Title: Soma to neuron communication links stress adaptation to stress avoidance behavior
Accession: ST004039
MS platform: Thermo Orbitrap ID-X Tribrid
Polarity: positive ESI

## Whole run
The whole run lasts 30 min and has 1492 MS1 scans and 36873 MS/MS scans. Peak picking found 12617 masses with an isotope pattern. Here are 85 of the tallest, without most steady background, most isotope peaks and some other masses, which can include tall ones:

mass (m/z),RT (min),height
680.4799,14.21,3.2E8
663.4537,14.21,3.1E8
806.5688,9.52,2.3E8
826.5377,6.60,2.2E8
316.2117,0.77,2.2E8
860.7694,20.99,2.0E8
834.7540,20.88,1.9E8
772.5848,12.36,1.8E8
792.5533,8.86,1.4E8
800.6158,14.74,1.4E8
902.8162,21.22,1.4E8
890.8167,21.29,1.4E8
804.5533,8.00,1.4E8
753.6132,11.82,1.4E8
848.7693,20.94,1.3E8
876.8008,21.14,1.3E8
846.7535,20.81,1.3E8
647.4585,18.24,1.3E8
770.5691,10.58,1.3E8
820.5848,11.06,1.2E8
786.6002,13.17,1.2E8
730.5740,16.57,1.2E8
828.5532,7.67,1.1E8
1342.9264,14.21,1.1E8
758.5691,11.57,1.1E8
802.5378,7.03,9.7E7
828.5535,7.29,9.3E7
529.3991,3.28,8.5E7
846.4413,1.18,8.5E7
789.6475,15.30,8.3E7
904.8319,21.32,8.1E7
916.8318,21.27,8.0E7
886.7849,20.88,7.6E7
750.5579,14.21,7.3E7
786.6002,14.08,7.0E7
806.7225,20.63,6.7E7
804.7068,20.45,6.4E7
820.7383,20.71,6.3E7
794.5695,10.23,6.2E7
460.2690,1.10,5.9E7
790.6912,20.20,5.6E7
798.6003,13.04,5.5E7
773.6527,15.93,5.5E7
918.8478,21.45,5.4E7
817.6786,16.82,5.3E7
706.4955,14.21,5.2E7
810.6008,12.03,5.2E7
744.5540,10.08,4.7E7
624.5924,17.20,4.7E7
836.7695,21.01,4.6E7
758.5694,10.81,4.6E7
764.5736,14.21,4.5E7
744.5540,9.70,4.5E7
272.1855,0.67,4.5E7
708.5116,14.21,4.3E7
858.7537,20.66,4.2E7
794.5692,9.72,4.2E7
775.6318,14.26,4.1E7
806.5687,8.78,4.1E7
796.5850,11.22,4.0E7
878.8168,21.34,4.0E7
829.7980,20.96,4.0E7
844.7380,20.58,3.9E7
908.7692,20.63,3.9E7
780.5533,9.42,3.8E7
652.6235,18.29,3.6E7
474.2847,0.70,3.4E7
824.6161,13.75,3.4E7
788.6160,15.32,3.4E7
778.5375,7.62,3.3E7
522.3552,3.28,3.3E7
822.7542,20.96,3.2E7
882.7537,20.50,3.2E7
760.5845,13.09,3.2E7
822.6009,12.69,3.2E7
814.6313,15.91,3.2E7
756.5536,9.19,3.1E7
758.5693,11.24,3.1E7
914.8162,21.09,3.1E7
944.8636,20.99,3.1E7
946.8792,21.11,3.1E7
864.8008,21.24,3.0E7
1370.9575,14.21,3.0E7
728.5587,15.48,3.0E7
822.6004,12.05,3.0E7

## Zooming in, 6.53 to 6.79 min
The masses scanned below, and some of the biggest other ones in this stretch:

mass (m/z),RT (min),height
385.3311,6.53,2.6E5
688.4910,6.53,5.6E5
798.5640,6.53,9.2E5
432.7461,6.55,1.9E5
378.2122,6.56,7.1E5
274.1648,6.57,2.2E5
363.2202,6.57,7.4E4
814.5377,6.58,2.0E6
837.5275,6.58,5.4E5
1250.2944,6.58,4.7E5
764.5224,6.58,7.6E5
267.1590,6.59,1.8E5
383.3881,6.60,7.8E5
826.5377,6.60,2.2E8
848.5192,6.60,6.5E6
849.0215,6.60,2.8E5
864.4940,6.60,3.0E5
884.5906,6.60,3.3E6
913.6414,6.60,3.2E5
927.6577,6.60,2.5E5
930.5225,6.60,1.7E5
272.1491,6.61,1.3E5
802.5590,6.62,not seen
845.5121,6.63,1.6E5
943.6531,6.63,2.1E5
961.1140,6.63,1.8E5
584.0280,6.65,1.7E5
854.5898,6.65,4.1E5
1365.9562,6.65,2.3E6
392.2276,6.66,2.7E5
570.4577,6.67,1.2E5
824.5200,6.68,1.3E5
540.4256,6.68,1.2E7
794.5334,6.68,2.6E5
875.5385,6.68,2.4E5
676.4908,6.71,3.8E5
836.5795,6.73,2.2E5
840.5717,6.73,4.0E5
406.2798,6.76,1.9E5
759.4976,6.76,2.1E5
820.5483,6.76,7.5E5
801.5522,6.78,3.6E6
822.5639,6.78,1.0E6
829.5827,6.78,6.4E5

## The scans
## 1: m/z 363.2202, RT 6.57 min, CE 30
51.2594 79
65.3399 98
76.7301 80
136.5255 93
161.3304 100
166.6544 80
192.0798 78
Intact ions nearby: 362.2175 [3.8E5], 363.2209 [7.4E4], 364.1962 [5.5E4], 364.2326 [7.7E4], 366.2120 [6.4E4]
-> Tentative composition C17H32NO7+. The selected precursor is its M+1 isotope peak.

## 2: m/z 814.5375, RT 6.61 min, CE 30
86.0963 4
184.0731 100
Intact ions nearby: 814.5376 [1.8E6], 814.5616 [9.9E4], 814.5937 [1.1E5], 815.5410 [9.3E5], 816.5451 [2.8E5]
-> Tentative composition C47H77NO8P+.
Fragment ions:
  184.0731 C5H15NO4P+

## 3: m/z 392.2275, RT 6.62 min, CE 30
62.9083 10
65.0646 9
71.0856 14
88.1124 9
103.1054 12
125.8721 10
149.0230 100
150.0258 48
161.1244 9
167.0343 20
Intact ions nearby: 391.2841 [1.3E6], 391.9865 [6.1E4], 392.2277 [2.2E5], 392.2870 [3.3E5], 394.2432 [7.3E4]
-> Tentative composition C18H34NO8+. Another ion of the same compound would help confirm this. The spectrum may be mixed.
Fragment ions:
  71.0856 C5H11+
  88.1124 C5H14N+
  149.0230 C8H5O3+
  167.0343 C8H7O4+

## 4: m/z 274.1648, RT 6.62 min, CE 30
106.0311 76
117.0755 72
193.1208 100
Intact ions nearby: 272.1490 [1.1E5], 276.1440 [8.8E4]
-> The ion is C13H24NO5+. A better scan would help confirm this.

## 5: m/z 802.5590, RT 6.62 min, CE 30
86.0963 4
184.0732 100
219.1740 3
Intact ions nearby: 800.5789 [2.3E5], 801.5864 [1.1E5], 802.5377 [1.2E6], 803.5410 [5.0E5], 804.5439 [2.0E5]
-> Tentative composition C43H81NO10P+.
Fragment ions:
  184.0732 C5H15NO4P+

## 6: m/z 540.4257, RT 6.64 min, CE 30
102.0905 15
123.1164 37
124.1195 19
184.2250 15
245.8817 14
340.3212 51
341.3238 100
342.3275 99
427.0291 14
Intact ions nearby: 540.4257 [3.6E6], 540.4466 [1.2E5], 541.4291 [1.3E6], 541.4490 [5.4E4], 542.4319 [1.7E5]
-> Ion C31H58NO6+, likely [M+H]+ of C31H57NO6; structure open. Likely class: Fatty Acyls. A better scan would help confirm this.
Fragment ions:
  102.0905 C5H12NO+
  123.1164 C9H15+
  340.3212 C21H42NO2+
  342.3275 C25H42+•
Chance of each structure for C31H57NO6 [M+H]+:
  CCCCCCCCCCCCCCCC(=O)OCCN1C(C)(C)CC(OC(=O)CCC(=O)O)CC1(C)C (in silico), p=20%
  not listed, p=80%

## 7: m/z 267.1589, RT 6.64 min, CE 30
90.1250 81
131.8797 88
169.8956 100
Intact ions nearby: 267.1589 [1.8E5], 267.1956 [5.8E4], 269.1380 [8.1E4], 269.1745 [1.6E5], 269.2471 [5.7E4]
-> The ion is C15H23O4+. A better scan would help confirm this. Some main peaks are unassigned, so the spectrum may be mixed.

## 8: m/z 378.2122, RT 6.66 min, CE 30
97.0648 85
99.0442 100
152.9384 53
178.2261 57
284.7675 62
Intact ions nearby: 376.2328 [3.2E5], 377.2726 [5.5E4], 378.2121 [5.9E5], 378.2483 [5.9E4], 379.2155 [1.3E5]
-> Tentative composition C17H32NO8+.
Fragment ions:
  97.0648 C6H9O+
  99.0442 C5H7O2+

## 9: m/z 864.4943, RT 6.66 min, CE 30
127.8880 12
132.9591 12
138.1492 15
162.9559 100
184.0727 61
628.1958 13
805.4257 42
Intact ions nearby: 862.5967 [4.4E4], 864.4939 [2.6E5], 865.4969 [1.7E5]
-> Probably PC 40:10, C48H76NO8P, as [M+K]+. Another ion of the same compound would help confirm this.
Fragment ions:
  162.9559 C2H5KO4P+

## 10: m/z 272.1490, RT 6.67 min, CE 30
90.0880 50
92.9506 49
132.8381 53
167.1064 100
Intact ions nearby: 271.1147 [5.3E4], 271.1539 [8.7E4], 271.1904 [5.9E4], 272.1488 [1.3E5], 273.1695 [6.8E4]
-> Tentative composition C13H22NO5+. Some main peaks are unassigned, so the spectrum may be mixed.

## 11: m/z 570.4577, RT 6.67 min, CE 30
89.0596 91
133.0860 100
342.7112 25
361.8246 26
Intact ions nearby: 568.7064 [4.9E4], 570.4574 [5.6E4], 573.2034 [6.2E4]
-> Tentative composition C29H64NO9+.
Fragment ions:
  89.0596 C4H9O2+
  133.0860 C6H13O3+

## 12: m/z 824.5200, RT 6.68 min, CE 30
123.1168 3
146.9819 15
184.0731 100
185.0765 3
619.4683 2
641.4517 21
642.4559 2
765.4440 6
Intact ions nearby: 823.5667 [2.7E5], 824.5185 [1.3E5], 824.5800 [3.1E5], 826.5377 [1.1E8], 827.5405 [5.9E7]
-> Tentative composition C43H80KNO9P+. The spectrum may be mixed.
Fragment ions:
  765.4440 C40H71KO9P+

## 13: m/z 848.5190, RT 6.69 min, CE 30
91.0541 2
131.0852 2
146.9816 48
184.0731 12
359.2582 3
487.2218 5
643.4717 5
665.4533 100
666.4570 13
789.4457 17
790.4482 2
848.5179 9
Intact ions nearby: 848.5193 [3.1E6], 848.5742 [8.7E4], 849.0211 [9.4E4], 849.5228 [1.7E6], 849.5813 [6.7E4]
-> Appears at about the same time as scan 9, and together they fit one molecule, C48H76NO8P, as [M+K]+ there and [M+Na]+ here. Probably PC 40:10, C48H76NO8P, as [M+Na]+.
Fragment ions:
  146.9816 C2H5NaO4P+
  487.2218 C25H37NaO6P+
  643.4717 C43H63O4+
  789.4457 C45H67NaO8P+
  848.5179 C48H76NNaO8P+ (precursor)

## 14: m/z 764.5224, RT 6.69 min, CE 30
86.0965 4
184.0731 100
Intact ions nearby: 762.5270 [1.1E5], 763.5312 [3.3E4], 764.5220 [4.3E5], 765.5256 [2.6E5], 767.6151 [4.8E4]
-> Tentative composition C43H75NO8P+.
Fragment ions:
  184.0731 C5H15NO4P+

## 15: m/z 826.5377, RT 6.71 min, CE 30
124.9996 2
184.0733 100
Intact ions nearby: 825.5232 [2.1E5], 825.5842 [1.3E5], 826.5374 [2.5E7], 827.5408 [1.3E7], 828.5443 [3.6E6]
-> Appears at about the same time as scan 9, and the two masses fit one molecule, C48H76NO8P, as [M+K]+ there and [M+H]+ here. [M+H]+ of PC 40:10, C48H76NO8P.
Fragment ions:
  184.0733 C5H15NO4P+

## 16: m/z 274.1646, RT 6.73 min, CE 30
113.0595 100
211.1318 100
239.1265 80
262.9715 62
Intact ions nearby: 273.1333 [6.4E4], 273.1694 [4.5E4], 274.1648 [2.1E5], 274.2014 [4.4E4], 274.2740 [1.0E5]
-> The ion is C13H24NO5+.
Fragment ions:
  113.0595 C6H9O2+
  211.1318 C12H19O3+
  239.1265 C13H19O4+

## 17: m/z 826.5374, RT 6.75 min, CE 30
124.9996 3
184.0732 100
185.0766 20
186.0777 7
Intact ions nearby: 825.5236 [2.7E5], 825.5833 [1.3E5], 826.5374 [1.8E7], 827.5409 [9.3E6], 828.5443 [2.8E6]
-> Appears at about the same time as scan 9, and the two masses fit one molecule, C48H76NO8P, as [M+K]+ there and [M+H]+ here. Lipid: PC 40:10 (C48H76NO8P, [M+H]+). Sum composition; the individual chains are not resolved.
Fragment ions:
  184.0732 C5H15NO4P+

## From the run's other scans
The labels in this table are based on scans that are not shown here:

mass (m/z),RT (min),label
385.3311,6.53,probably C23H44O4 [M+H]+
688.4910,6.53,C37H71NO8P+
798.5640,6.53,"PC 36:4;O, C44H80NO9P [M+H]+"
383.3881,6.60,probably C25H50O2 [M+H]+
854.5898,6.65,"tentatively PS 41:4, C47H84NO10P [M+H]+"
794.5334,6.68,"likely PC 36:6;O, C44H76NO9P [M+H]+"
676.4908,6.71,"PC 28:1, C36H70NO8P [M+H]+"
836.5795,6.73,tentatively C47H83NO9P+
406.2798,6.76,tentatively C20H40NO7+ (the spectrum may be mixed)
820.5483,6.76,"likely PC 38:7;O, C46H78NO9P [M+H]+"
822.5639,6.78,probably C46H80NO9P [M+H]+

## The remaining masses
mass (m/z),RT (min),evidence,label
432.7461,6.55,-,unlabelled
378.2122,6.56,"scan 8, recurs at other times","tentatively C17H32NO8+ (perhaps background, or a peak's tail)"
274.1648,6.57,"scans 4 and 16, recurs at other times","probably C13H24NO5+ (perhaps background, or a peak's tail)"
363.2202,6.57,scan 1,perhaps an isotope peak of C17H32NO7+
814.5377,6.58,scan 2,tentatively C47H77NO8P+
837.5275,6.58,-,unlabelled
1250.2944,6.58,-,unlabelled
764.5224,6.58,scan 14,tentatively C43H75NO8P+
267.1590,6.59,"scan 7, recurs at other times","probably C15H23O4+ (the spectrum may be mixed) (perhaps background, or a peak's tail)"
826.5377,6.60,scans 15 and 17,"PC 40:10, C48H76NO8P [M+H]+"
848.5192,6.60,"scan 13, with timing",probably [M+Na]+ of the molecule that gives 826.5377 (PC 40:10)
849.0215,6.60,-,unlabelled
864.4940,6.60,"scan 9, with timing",probably [M+K]+ of the molecule that gives 826.5377 (PC 40:10)
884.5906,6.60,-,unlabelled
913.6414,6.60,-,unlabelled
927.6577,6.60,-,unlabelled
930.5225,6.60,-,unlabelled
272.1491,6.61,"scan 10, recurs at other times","tentatively C13H22NO5+ (the spectrum may be mixed) (perhaps background, or a peak's tail)"
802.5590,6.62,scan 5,"tentatively C43H81NO10P+ (not in the survey scan, so doubtful)"
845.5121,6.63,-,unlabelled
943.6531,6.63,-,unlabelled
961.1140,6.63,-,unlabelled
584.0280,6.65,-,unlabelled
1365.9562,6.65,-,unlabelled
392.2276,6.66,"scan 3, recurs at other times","tentatively C18H34NO8+ (the spectrum may be mixed) (perhaps background, or a peak's tail)"
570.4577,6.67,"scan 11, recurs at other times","tentatively C29H64NO9+ (perhaps background, or a peak's tail)"
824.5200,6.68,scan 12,tentatively C43H80KNO9P+ (the spectrum may be mixed)
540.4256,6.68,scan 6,probably C31H57NO6 [M+H]+
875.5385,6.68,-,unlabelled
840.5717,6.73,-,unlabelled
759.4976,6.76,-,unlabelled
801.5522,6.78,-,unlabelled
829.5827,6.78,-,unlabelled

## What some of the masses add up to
- At 6.60 min, 3 masses probably come from one molecule, PC 40:10 (C48H76NO8P): 826.5377 [M+H]+, 848.5192 [M+Na]+ and 864.4940 [M+K]+.